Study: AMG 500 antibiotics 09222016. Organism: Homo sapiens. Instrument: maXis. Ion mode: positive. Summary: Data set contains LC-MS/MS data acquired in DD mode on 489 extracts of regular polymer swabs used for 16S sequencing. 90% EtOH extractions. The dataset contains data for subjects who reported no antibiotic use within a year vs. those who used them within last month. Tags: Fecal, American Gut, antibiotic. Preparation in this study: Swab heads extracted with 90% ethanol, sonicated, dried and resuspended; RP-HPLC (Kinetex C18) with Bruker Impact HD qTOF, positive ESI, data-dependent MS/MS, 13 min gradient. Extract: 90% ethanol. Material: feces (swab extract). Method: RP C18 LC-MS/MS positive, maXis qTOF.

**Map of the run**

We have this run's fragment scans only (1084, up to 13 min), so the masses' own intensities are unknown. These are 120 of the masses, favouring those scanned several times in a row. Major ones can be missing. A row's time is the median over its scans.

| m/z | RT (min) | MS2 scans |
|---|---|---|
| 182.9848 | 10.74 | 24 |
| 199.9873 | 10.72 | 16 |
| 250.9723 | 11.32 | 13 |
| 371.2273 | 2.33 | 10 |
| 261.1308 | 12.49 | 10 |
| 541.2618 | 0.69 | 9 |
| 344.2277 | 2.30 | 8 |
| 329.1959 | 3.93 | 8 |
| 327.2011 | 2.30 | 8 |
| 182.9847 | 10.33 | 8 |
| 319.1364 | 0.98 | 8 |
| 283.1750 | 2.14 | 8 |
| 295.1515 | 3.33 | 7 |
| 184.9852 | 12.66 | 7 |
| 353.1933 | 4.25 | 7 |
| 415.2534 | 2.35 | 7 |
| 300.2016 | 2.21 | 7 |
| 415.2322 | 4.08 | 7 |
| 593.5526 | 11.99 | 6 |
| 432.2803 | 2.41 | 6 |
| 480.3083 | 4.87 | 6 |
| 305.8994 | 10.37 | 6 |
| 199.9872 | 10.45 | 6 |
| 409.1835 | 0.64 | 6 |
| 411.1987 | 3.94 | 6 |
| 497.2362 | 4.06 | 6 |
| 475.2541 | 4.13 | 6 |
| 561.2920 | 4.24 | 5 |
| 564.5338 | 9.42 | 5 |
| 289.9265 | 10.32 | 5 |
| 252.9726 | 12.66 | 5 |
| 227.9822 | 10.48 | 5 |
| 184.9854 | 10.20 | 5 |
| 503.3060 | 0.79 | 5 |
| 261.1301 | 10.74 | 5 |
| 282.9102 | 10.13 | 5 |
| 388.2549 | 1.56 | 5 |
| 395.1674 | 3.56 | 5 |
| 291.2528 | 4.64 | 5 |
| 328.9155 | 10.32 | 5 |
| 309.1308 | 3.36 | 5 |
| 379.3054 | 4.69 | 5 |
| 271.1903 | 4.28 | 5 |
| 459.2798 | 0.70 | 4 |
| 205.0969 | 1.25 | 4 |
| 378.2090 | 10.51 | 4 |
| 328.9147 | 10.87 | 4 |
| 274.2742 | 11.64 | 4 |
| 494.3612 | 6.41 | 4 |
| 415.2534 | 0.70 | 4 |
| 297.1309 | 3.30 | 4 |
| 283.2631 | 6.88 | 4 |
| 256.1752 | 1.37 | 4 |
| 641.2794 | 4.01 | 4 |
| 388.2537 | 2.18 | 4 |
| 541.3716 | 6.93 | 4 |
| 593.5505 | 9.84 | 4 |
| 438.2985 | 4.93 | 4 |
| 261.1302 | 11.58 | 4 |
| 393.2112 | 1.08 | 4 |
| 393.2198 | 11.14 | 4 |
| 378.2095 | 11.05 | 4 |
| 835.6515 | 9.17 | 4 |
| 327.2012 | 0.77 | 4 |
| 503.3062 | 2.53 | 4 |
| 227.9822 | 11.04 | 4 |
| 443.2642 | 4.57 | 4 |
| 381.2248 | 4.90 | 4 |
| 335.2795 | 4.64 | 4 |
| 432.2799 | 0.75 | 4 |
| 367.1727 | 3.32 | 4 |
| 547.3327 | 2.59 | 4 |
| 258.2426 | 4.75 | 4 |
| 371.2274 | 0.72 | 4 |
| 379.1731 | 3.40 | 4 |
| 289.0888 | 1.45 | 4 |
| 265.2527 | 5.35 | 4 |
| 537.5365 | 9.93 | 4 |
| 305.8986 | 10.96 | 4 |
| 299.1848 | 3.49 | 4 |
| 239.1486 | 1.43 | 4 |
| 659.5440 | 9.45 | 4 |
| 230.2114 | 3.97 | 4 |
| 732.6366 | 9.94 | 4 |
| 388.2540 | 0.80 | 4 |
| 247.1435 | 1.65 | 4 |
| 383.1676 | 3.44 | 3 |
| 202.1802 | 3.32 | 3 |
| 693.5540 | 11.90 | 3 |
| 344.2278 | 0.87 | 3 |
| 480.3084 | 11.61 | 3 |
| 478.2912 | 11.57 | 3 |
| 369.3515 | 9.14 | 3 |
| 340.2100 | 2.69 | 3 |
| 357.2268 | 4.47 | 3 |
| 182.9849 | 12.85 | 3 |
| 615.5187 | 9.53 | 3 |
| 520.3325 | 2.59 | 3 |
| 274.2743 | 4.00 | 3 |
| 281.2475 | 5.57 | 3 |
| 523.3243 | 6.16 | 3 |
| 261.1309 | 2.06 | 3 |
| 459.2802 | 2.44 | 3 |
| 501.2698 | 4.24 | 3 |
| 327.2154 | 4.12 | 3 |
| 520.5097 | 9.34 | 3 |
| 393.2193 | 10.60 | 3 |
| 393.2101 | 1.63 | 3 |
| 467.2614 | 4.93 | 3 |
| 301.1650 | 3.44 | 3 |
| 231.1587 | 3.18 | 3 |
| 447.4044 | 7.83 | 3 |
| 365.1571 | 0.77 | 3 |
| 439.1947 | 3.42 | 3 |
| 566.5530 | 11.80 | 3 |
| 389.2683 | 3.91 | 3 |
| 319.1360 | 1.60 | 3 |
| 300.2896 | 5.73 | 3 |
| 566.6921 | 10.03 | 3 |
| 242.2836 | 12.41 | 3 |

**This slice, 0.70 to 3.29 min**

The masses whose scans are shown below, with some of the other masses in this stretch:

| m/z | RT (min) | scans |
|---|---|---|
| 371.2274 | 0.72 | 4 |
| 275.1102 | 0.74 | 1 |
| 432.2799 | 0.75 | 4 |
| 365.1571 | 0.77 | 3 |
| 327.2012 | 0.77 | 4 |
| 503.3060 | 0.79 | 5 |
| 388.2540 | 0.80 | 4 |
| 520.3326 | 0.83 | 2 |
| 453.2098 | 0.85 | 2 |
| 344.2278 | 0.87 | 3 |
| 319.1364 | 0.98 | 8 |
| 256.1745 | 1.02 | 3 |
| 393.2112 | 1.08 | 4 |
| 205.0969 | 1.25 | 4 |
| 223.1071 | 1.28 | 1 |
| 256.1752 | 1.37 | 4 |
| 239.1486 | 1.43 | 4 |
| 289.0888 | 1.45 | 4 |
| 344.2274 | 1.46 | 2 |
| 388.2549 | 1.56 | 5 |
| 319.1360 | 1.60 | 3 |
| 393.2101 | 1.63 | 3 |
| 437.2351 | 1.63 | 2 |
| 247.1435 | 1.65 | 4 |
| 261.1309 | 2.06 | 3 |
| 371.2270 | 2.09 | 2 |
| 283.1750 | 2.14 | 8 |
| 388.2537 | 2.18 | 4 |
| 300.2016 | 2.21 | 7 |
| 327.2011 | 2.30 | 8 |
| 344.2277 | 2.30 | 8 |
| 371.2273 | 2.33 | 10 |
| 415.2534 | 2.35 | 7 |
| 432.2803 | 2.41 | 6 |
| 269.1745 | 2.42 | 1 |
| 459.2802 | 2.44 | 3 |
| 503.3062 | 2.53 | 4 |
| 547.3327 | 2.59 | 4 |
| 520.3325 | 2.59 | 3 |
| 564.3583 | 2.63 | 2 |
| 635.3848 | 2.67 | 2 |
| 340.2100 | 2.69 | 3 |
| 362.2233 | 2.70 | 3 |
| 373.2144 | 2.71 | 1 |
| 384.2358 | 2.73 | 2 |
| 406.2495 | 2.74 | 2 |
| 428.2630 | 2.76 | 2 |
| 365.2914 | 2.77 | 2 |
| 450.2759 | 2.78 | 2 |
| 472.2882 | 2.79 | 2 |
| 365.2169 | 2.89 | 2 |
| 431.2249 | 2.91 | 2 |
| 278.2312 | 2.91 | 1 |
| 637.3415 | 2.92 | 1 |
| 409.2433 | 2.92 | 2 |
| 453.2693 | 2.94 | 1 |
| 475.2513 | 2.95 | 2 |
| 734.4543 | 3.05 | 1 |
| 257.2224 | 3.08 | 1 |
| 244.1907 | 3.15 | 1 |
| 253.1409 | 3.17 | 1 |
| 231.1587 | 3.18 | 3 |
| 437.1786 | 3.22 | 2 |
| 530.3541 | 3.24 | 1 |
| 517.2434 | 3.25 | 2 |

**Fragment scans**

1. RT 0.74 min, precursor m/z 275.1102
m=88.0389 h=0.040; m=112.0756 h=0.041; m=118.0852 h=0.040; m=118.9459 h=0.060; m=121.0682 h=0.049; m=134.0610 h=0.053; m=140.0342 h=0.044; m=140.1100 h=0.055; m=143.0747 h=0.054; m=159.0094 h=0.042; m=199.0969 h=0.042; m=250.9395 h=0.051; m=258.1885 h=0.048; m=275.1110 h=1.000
By mass alone: 140.0342 C6H6NO3+, 118.0852 C5H12NO2+, 112.0756 C6H10NO+, 88.0389 C3H6NO2+.

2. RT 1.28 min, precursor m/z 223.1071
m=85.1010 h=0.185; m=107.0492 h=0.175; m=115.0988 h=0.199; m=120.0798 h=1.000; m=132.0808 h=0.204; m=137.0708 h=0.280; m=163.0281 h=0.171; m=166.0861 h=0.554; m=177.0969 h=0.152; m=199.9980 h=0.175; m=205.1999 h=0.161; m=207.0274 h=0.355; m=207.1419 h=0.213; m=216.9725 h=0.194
[M+H]+ of C11H14N2O3; a weak lead is Glycyl-phenylalanine, NCC(=O)NC(Cc1ccccc1)C(=O)O or something close to it.

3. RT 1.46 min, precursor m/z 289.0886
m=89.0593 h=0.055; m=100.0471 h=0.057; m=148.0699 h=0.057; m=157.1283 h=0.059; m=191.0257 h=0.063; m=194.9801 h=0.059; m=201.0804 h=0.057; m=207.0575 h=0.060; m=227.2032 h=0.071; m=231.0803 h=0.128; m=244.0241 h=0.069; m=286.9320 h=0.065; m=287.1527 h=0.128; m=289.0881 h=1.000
Losses from the precursor: C2H8NO4P to 148.0699. By mass alone: 89.0593 C4H9O2+. Often a marker: 89.0593 (polyethylene glycol unit); isomers are possible.

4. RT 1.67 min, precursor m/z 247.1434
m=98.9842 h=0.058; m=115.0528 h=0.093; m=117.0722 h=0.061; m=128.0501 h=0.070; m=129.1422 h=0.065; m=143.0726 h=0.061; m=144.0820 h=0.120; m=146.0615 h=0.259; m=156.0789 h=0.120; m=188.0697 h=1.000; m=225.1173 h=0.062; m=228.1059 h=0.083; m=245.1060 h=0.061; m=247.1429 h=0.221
Composition C14H19N2O2+; not identified further. Confidence 0.98.
Peaks: 188.0697: C11H10NO2+ (C3H9N lost); 247.1429: C14H19N2O2+ (precursor)

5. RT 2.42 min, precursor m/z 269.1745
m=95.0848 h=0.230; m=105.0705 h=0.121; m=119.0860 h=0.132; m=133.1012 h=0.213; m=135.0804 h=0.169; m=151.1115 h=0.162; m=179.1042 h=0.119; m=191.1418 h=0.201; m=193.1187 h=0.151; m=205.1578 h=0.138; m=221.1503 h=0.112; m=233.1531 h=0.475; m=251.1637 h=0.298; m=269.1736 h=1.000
C15H25O4+; most likely C15H24O4 as [M+H]+. No structure assigned. Confidence 0.85.
Peaks: 95.0848: C7H11+ (C8H14O4 lost); 105.0705: C8H9+ (C7H16O4 lost); 119.0860: C9H11+ (C6H14O4 lost); 133.1012: C10H13+ (C5H12O4 lost); 135.0804: C9H11O+ (C6H14O3 lost); 151.1115: C10H15O+ (C5H10O3 lost); 191.1418: C13H19O+ (C2H6O3 lost); 205.1578: C14H21O+ (CH2O2 + H2O lost); 233.1531: C15H21O2+ (2 H2O lost); 251.1637: C15H23O3+ (H2O lost); 269.1736: C15H25O4+ (precursor)
Ranked candidates for C15H24O4 [M+H]+: Deoxydihydro-artemisinin, CC1CCC2C(C)C(O)OC3OC4(C)CCC1C32O4 (10%); CC1CCC2C(C)COC3OC4(C)CCC1C32OO4 (3%); something else (87%)

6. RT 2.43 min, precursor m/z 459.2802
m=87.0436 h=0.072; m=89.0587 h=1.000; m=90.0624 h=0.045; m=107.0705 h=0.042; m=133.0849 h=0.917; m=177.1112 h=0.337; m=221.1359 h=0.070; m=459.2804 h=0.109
Formula C20H42O11, ion [M+H]+. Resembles decaethylene glycol (C(COCCOCCO)OCCOCCOCCOCCOCCOCCOCCO) but not peak for peak; possibly an isomer. (Organic oxygen compounds / Organooxygen compounds).
Peaks: 87.0436: C4H7O2+; 89.0587: C4H9O2+; 107.0705: C4H11O3+; 133.0849: C6H13O3+; 177.1112: C8H17O4+; 459.2804: C20H43O11+ (precursor)

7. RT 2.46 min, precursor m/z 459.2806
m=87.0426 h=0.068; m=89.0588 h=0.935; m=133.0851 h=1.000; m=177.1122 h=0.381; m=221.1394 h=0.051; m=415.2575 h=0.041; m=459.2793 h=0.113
Formula C20H42O11, ion [M+H]+. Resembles decaethylene glycol (OCCOCCOCCOCCOCCOCCOCCOCCOCCOCCO) but not peak for peak; possibly an isomer. Belongs to Organooxygen compounds.
Peaks: 89.0588: C4H9O2+; 133.0851: C6H13O3+; 177.1122: C8H17O4+; 459.2793: C20H43O11+ (precursor)

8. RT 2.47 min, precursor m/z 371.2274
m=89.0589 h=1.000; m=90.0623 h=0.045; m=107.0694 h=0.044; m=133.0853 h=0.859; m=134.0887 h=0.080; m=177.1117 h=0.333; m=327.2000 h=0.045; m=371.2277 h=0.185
Composition C16H35O9+; not identified further. Confidence 0.99. Class: Organooxygen compounds.
Peaks: 89.0589: C4H9O2+; 107.0694: C4H11O3+; 133.0853: C6H13O3+; 177.1117: C8H17O4+ (C8H18O5 lost); 327.2000: C14H31O8+ (C2H4O lost); 371.2277: C16H35O9+ (precursor)

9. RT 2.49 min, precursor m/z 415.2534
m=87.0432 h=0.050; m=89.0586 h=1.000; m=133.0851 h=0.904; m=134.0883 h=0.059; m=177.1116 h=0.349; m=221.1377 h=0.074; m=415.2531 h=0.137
[M+H]+, C18H38O10, OCCOCCOCCOCCOCCOCCOCCOCCOCCO, Nonaethylene glycol [level 2]. Compound class: Organic oxygen compounds / Organooxygen compounds.
Peaks: 87.0432: C4H7O2+; 89.0586: C4H9O2+ (*CCOCCO); 133.0851: C6H13O3+ (*CCOCCOCCO); 177.1116: C8H17O4+ (*CCOCCOCCOCCO); 221.1377: C10H21O5+ (*CCOCCOCCOCCOCCO); 415.2531: C18H39O10+ (precursor)

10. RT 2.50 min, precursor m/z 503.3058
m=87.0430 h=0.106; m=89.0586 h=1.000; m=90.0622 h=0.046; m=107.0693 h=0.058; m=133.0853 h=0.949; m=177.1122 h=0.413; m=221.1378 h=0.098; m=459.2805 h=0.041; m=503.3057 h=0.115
undecaethylene glycol, C22H46O12, [M+H]+, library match (level 2). SMILES OCCOCCOCCOCCOCCOCCOCCOCCOCCOCCOCCO. Class: Organooxygen compounds.
Peaks: 87.0430: C4H7O2+; 89.0586: C4H9O2+ (*CCOCCO); 107.0693: C4H11O3+ (*OCCOCCO); 133.0853: C6H13O3+ (*CCOCCOCCO); 177.1122: C8H17O4+ (*CCOCCOCCOCCO); 221.1378: C10H21O5+ (*CCOCCOCCOCCOCCO); 459.2805: C20H43O11+ (C2H4O lost); 503.3057: C22H47O12+ (precursor)

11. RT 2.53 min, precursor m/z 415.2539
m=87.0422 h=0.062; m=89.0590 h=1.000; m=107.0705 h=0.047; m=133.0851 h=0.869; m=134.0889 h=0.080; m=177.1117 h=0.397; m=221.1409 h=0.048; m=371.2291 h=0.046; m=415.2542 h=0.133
Neutral formula C18H38O10 ([M+H]+); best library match Nonaethylene glycol, SMILES C(COCCOCCOCCO)OCCOCCOCCOCCOCCO. Class: Organooxygen compounds.
Peaks: 89.0590: C4H9O2+ (*CCOCCO); 107.0705: C4H11O3+ (*OCCOCCO); 133.0851: C6H13O3+ (*CCOCCOCCO); 177.1117: C8H17O4+ (*CCOCCOCCOCCO); 415.2542: C18H39O10+ (precursor)

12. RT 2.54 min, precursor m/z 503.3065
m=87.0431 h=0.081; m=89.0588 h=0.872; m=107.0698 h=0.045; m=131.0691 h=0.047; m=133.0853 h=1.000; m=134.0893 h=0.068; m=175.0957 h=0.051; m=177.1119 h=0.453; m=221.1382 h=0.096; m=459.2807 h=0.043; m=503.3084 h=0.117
C22H46O12, seen as [M+H]+. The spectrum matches undecaethylene glycol, C(COCCOCCOCCOCCOCCOCCOCCOCCOCCO)OCCO (MSI level 2). Class: Organooxygen compounds.
Peaks: 87.0431: C4H7O2+; 89.0588: C4H9O2+ (*CCOCCO); 107.0698: C4H11O3+ (*OCCOCCO); 131.0691: C6H11O3+; 133.0853: C6H13O3+ (*CCOCCOCCO); 175.0957: C8H15O4+; 177.1119: C8H17O4+ (*CCOCCOCCOCCO); 221.1382: C10H21O5+ (*CCOCCOCCOCCOCCO); 503.3084: C22H47O12+ (precursor)

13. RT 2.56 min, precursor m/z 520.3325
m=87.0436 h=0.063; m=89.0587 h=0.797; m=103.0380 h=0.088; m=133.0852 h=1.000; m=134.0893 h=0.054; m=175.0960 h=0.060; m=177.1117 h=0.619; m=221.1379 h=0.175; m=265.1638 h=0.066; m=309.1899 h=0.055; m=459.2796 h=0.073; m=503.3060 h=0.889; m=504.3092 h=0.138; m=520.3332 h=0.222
Appears at about the same time as scan 10, and the two masses fit one molecule, C22H46O12, as [M+H]+ there and [M+NH4]+ here. Level 3: C22H46O12 | [M+NH4]+ | undecaethylene glycol or isomer | OCCOCCOCCOCCOCCOCCOCCOCCOCCOCCOCCO. Belongs to Organic oxygen compounds / Organooxygen compounds.
Peaks: 87.0436: C4H7O2+; 89.0587: C4H9O2+; 133.0852: C6H13O3+; 175.0960: C8H15O4+; 177.1117: C8H17O4+; 221.1379: C10H21O5+; 503.3060: C22H47O12+ (NH3 lost); 520.3332: C22H50NO12+ (precursor)

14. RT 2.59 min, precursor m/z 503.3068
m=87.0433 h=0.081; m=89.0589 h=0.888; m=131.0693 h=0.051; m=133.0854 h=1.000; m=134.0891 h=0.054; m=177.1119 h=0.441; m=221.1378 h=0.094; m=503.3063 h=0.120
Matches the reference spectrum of undecaethylene glycol. Formula C22H46O12, ion [M+H]+, structure OCCOCCOCCOCCOCCOCCOCCOCCOCCOCCOCCO. Belongs to Organooxygen compounds.
Peaks: 87.0433: C4H7O2+; 89.0589: C4H9O2+ (*CCOCCO); 131.0693: C6H11O3+; 133.0854: C6H13O3+ (*CCOCCOCCO); 177.1119: C8H17O4+ (*CCOCCOCCOCCO); 221.1378: C10H21O5+ (*CCOCCOCCOCCOCCO); 503.3063: C22H47O12+ (precursor)

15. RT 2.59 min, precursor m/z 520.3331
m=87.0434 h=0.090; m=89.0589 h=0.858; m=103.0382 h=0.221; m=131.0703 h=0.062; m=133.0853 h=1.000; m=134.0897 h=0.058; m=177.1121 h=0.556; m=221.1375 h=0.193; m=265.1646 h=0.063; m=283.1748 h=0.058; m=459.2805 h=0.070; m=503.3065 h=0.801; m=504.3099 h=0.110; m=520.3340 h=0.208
Comes out with scan 10, and the two masses fit one molecule, C22H46O12, as [M+H]+ there and [M+NH4]+ here. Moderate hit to undecaethylene glycol, OCCOCCOCCOCCOCCOCCOCCOCCOCCOCCOCCO; C22H46O12 as [M+NH4]+. The formula is firmer than the structure. (Organooxygen compounds).
Peaks: 87.0434: C4H7O2+; 89.0589: C4H9O2+; 131.0703: C6H11O3+; 133.0853: C6H13O3+; 177.1121: C8H17O4+; 221.1375: C10H21O5+; 503.3065: C22H47O12+ (NH3 lost); 520.3340: C22H50NO12+ (precursor)

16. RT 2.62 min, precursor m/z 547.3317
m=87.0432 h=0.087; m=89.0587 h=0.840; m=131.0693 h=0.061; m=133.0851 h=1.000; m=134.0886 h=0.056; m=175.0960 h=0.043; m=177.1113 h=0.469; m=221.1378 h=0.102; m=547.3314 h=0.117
Likely dodecaethylene glycol, OCCOCCOCCOCCOCCOCCOCCOCCOCCOCCOCCOCCO (C24H50O13, [M+H]+). Confidence 0.71. Class: Organooxygen compounds.
Peaks: 87.0432: C4H7O2+; 89.0587: C4H9O2+ (*CCOCCO); 131.0693: C6H11O3+; 133.0851: C6H13O3+ (*CCOCCOCCO); 175.0960: C8H15O4+; 177.1113: C8H17O4+ (*CCOCCOCCOCCO); 221.1378: C10H21O5+ (*CCOCCOCCOCCOCCO); 547.3314: C24H51O13+ (precursor)
Ranked candidates for C24H50O13 [M+H]+: dodecaethylene glycol, OCCOCCOCCOCCOCCOCCOCCOCCOCCOCCOCCOCCO (71%); something else (29%)

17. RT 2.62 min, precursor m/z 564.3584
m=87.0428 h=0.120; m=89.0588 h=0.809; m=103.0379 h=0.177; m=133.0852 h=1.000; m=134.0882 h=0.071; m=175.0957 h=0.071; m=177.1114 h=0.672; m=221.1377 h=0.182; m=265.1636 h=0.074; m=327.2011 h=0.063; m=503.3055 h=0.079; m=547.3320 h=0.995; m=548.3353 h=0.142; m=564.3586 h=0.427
Appears at about the same time as scan 16, and together they fit one molecule, C24H50O13, as [M+H]+ there and [M+NH4]+ here. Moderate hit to dodecaethylene glycol, C(O)COCCOCCOCCOCCOCCOCCOCCOCCOCCOCCOCCO; C24H50O13 as [M+NH4]+. The formula is firmer than the structure. Belongs to Organooxygen compounds.
Peaks: 87.0428: C4H7O2+; 89.0588: C4H9O2+; 133.0852: C6H13O3+; 175.0957: C8H15O4+; 177.1114: C8H17O4+; 221.1377: C10H21O5+; 265.1636: C12H25O6+; 503.3055: C22H47O12+ (C2H7NO lost); 547.3320: C24H51O13+ (NH3 lost); 564.3586: C24H54NO13+ (precursor)

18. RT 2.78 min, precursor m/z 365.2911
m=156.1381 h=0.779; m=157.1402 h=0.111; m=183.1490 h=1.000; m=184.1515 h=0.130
Composition C20H37N4O2+; not identified further. Confidence 0.97.
Peaks: 156.1381: C9H18NO+; 183.1490: C10H19N2O+ (C10H18N2O lost)

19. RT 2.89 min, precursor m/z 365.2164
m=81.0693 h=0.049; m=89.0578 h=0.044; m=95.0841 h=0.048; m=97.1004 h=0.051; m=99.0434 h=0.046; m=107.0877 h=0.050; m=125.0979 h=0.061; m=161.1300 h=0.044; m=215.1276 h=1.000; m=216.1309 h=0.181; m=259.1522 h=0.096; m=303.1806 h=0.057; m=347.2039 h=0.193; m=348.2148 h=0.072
C17H33O8+; most likely C17H32O8 as [M+H]+. No structure assigned. Confidence 0.94.
Peaks: 81.0693: C6H9+; 97.1004: C7H13+; 99.0434: C5H7O2+; 215.1276: C11H19O4+ (C6H14O4 lost); 259.1522: C13H23O5+ (C4H10O3 lost); 303.1806: C15H27O6+ (C2H6O2 lost); 347.2039: C17H31O7+ (H2O lost)
Ranked candidates for C17H32O8 [M+H]+: O=C(O)CCCCCCCC(=O)OCCOCCOCCOCCO (in silico) (20%); bis[2-(2-hydroxyethoxy)ethyl] nonanedioate, O=C(CCCCCCCC(=O)OCCOCCO)OCCOCCO (3%); something else (77%)

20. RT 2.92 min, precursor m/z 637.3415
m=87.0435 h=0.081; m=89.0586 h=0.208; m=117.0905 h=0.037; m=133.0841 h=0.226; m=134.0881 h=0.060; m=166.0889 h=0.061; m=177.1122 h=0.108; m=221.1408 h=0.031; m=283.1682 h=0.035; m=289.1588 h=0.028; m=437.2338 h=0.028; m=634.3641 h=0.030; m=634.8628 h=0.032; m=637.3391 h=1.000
By mass alone: 117.0905 C6H13O2+, 87.0435 C4H7O2+.

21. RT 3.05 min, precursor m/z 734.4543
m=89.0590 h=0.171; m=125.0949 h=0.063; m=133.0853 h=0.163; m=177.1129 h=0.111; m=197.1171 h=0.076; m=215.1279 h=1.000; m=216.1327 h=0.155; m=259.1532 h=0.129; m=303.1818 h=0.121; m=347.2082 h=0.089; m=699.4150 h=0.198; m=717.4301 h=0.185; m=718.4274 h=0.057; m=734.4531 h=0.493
C33H68NO16+; most likely C33H64O16 as [M+NH4]+. No structure assigned. Confidence 0.93.
Peaks: 89.0590: C4H9O2+; 125.0949: C8H13O+; 133.0853: C6H13O3+; 197.1171: C11H17O3+; 215.1279: C11H19O4+; 259.1532: C13H23O5+; 303.1818: C18H25NO3+•; 699.4150: C33H63O15+ (H2O + NH3 lost); 734.4531: C33H68NO16+ (precursor)
Ranked candidates for C33H64O16 [M+NH4]+: O=C(O)CCCCCCCC(=O)OCCOCCOCCOCCOCCOCCOCCOCCOCCOCCOCCOCCO (in silico) (19%); something else (81%)

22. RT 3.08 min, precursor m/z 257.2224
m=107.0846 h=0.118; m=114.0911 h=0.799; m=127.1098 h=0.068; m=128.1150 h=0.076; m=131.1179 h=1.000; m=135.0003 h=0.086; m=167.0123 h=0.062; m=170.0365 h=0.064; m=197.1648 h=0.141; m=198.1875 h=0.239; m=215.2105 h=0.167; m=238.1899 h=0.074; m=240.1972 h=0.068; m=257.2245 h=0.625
Ranked ion formulas (unconfirmed): C14H29N2O2+ 0.79. Top candidate: [M+H]+ of C14H28N2O2. Assuming C14H29N2O2+: fragments: 215.2105 C12H27N2O+, 197.1648 C11H21N2O+, 131.1179 C6H15N2O+, 114.0911 C6H12NO+, 107.0846 C8H11+. Losses from the precursor: C2H2O to 215.2105.

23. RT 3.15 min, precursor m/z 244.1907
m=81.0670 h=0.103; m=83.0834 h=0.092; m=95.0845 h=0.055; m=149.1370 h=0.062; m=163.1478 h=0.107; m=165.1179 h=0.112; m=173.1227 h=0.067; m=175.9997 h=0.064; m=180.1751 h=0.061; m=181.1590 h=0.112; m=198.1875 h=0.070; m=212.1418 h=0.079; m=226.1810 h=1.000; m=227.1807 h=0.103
Composition C13H26NO3+; not identified further.

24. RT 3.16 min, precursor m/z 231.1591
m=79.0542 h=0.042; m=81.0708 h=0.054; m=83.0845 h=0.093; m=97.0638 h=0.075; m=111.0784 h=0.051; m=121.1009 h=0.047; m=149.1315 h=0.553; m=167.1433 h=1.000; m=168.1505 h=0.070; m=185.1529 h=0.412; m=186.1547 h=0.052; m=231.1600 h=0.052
C12H23O4+; most likely C12H22O4 as [M+H]+. No structure assigned. Confidence 0.95.
Peaks: 79.0542: C6H7+; 83.0845: C6H11+ (C6H12O4 lost); 97.0638: C6H9O+ (C6H14O3 lost); 121.1009: C9H13+; 149.1315: C11H17+; 167.1433: C11H19O+ (CH2O2 + H2O lost); 185.1529: C11H21O2+ (CH2O2 lost); 231.1600: C12H23O4+ (precursor)
Ranked candidates for C12H22O4 [M+H]+: Dodecanedioic acid, O=C(O)CCCCCCCCCCC(=O)O (38%); something else (62%)

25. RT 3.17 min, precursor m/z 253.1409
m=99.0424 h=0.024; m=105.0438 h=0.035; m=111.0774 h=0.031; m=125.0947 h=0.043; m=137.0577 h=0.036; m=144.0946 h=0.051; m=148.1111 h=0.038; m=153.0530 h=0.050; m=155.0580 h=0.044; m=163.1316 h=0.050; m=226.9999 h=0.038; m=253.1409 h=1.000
Elutes with scan 24, and the two masses fit one molecule, C12H22O4, as [M+H]+ there and [M+Na]+ here. That would make the ion C12H22NaO4+.

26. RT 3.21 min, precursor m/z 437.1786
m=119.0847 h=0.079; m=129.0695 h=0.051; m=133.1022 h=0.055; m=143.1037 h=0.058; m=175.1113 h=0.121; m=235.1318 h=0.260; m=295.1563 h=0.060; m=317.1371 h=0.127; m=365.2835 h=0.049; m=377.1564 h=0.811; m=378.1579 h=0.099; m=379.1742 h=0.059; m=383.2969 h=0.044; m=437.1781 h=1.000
C20H30NaO9+; most likely C20H30O9 as [M+Na]+. No structure assigned. Confidence 0.96. Class: Carboxylic acids and derivatives.
Peaks: 119.0847: C9H11+; 129.0695: C10H9+; 175.1113: C12H15O+; 235.1318: C14H19O3+; 317.1371: C18H21O5+; 377.1564: C18H26NaO7+ (C2H4O2 lost); 379.1742: C20H27O7+; 437.1781: C20H30NaO9+ (precursor)
Ranked candidates for C20H30O9 [M+Na]+: C=C(CCOC(C)=O)CC1CC(OC(C)=O)C(OC(C)=O)C(CCOC(C)=O)O1 (11%); CC(=O)OC(C)CC(CC(CC1CC2CC(CC(=O)O2)O1)OC(C)=O)OC(C)=O (in silico) (9%); CC(=O)OC(C)CC(CC(CC1CC(OC(C)=O)C=CO1)OC(C)=O)OC(C)=O (in silico) (5%); C=CC(CC(COC(C)=O)OC(C)=O)OC(C=C)CC(COC(C)=O)OC(C)=O (4%); something else (71%)

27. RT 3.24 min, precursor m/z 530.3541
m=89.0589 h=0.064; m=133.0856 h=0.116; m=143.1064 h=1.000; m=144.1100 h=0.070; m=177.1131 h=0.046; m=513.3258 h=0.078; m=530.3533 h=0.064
Likely CCCCCC(=O)OCCOCCOCCOCCOCCOCCOCCOCCOCCO (C24H48O11, [M+NH4]+). Confidence 0.71. Class: Fatty Acyls.
Peaks: 89.0589: C4H9O2+ (*CCOCCO); 133.0856: C6H13O3+ (*CCOCCOCCO); 143.1064: C8H15O2+ (*CCOC(=O)CCCCC); 513.3258: C24H49O11+ (NH3 lost); 530.3533: C24H52NO11+ (precursor)
Ranked candidates for C24H48O11 [M+NH4]+: CCCCCC(=O)OCCOCCOCCOCCOCCOCCOCCOCCOCCO (71%); something else (29%)

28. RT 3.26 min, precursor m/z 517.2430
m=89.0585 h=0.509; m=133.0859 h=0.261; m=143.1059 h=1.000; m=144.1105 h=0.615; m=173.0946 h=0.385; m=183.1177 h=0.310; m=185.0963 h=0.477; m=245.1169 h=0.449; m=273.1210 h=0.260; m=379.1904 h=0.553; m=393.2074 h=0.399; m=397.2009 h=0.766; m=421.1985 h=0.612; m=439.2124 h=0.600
Tentative composition C28H37O9+. Confidence 0.87.
Peaks: 89.0585: C4H9O2+; 133.0859: C6H13O3+; 143.1059: C8H15O2+; 173.0946: C12H13O+; 185.0963: C13H13O+; 245.1169: C15H17O3+; 379.1904: C24H27O4+ (C4H10O5 lost); 397.2009: C24H29O5+ (C4H8O4 lost); 421.1985: C26H29O5+

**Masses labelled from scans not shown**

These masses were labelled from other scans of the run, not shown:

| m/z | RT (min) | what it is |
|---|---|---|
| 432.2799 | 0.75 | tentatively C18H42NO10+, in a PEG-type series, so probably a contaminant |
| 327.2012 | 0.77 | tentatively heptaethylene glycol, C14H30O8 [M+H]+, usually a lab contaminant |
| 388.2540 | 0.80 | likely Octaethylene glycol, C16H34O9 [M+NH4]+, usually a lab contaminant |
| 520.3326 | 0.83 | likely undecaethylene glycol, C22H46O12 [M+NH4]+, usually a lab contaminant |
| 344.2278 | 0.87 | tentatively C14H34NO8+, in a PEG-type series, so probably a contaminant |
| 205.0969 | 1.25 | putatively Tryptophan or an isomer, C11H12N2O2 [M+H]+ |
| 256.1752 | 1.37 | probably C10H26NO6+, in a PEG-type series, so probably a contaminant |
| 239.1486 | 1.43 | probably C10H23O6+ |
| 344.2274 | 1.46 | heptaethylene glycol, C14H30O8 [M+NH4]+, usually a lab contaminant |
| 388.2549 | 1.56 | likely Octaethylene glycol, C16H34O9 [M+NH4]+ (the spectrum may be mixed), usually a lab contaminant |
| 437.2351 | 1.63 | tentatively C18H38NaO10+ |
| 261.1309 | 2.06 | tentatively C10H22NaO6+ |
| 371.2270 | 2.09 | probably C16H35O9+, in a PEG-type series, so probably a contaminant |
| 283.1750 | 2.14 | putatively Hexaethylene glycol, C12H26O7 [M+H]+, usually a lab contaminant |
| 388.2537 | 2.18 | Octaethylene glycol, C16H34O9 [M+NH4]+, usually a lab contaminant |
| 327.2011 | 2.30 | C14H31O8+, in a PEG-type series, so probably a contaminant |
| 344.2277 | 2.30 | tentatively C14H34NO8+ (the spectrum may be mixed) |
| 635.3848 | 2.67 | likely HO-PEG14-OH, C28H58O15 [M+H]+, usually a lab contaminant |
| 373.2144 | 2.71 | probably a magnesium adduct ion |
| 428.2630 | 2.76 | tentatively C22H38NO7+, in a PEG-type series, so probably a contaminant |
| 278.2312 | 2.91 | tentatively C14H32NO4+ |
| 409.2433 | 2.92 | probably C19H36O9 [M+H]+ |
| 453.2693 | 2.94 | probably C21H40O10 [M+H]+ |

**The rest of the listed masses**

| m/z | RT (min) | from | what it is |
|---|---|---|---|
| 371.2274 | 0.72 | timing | probably [M+H]+ of the molecule that gives 388.2540 (likely Octaethylene glycol), usually a lab contaminant |
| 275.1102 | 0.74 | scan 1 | unknown |
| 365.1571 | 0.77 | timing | probably [M+K]+ of the molecule that gives 327.2012 (tentatively heptaethylene glycol), usually a lab contaminant |
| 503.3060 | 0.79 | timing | probably [M+H]+ of the molecule that gives 520.3326 (likely undecaethylene glycol), usually a lab contaminant |
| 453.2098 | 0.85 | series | likely an ethoxylated polymer, in a series with steps of C2H4O |
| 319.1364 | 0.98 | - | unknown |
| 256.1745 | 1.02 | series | likely an ethoxylated polymer, in a series with steps of C2H4O |
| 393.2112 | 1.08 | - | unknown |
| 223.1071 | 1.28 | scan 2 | tentatively Glycyl-phenylalanine or an isomer, C11H14N2O3 [M+H]+ |
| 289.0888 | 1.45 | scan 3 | unknown |
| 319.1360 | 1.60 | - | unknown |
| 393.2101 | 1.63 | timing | probably [M+Na]+ of the molecule that gives 388.2549 (likely Octaethylene glycol), usually a lab contaminant |
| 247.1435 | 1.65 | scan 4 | C14H19N2O2+ |
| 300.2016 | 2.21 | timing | probably [M+NH4]+ of the molecule that gives 283.1750 (putatively Hexaethylene glycol), usually a lab contaminant |
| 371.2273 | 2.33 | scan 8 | C16H35O9+, in a PEG-type series, so probably a contaminant |
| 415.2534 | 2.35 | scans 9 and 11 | putatively Nonaethylene glycol, C18H38O10 [M+H]+, usually a lab contaminant |
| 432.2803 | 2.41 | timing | probably [M+NH4]+ of the molecule that gives 415.2534 (putatively Nonaethylene glycol), usually a lab contaminant |
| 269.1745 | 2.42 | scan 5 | probably C15H24O4 [M+H]+ |
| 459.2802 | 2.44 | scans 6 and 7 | tentatively decaethylene glycol or an isomer, C20H42O11 [M+H]+, usually a lab contaminant |
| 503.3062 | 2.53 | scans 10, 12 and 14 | putatively undecaethylene glycol, C22H46O12 [M+H]+, usually a lab contaminant |
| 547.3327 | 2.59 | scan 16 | likely dodecaethylene glycol, C24H50O13 [M+H]+, usually a lab contaminant |
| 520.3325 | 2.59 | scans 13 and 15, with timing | probably [M+NH4]+ of the molecule that gives 503.3062 (putatively undecaethylene glycol), usually a lab contaminant |
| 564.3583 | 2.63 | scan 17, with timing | probably [M+NH4]+ of the molecule that gives 547.3327 (likely dodecaethylene glycol), usually a lab contaminant |
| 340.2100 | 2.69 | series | likely an ethoxylated polymer, in a series with steps of C2H4O |
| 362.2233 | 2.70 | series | likely an ethoxylated polymer, in a series with steps of C2H4O |
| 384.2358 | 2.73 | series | likely an ethoxylated polymer, in a series with steps of C2H4O |
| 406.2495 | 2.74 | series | likely an ethoxylated polymer, in a series with steps of C2H4O |
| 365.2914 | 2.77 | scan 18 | C20H37N4O2+ |
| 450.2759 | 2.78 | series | likely an ethoxylated polymer, in a series with steps of C2H4O |
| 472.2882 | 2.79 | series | likely an ethoxylated polymer, in a series with steps of C2H4O |
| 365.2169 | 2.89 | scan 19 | probably C17H32O8 [M+H]+ |
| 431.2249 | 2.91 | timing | probably [M+Na]+ of the molecule that gives 409.2433 (C19H36O9) |
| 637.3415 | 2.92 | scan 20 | unknown |
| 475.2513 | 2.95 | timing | probably [M+Na]+ of the molecule that gives 453.2693 (C21H40O10) |
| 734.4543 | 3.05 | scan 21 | probably C33H64O16 [M+NH4]+ |
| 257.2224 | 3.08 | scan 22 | unknown |
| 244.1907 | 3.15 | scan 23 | probably C13H26NO3+ |
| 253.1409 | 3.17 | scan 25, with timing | probably [M+Na]+ of the molecule that gives 231.1587 (C12H22O4) |
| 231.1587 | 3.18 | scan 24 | probably C12H22O4 [M+H]+ |
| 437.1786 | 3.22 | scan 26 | probably C20H30O9 [M+Na]+ |
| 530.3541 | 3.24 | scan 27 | likely CCCCCC(=O)OCCOCCOCCOCCOCCOCCOCCOCCOCCO, C24H48O11 [M+NH4]+, usually a lab contaminant |
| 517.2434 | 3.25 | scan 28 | tentatively C28H37O9+ |

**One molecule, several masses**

- At 0.77 min, 2 masses probably come from one molecule, tentatively heptaethylene glycol (C14H30O8), usually a lab contaminant: 327.2012 [M+H]+ and 365.1571 [M+K]+.
- At 0.80 min, 2 masses probably come from one molecule, likely Octaethylene glycol (C16H34O9), usually a lab contaminant: 388.2540 [M+NH4]+ and 371.2274 [M+H]+.
- At 0.83 min, 2 masses probably come from one molecule, likely undecaethylene glycol (C22H46O12), usually a lab contaminant: 520.3326 [M+NH4]+ and 503.3060 [M+H]+.
- At 1.56 min, 2 masses probably come from one molecule, likely Octaethylene glycol (C16H34O9), usually a lab contaminant: 388.2549 [M+NH4]+ and 393.2101 [M+Na]+.
- At 2.14 min, 2 masses probably come from one molecule, putatively Hexaethylene glycol (C12H26O7), usually a lab contaminant: 283.1750 [M+H]+ and 300.2016 [M+NH4]+.
- At 2.35 min, 2 masses probably come from one molecule, putatively Nonaethylene glycol (C18H38O10), usually a lab contaminant: 415.2534 [M+H]+ and 432.2803 [M+NH4]+.
- At 2.53 min, 2 masses probably come from one molecule, putatively undecaethylene glycol (C22H46O12), usually a lab contaminant: 503.3062 [M+H]+ and 520.3325 [M+NH4]+.
- At 2.59 min, 2 masses probably come from one molecule, likely dodecaethylene glycol (C24H50O13), usually a lab contaminant: 547.3327 [M+H]+ and 564.3583 [M+NH4]+.
- At 2.92 min, 2 masses probably come from one molecule, C19H36O9: 409.2433 [M+H]+ and 431.2249 [M+Na]+.
- At 2.94 min, 2 masses probably come from one molecule, C21H40O10: 453.2693 [M+H]+ and 475.2513 [M+Na]+.
- At 3.18 min, 2 masses probably come from one molecule, C12H22O4: 231.1587 [M+H]+ and 253.1409 [M+Na]+.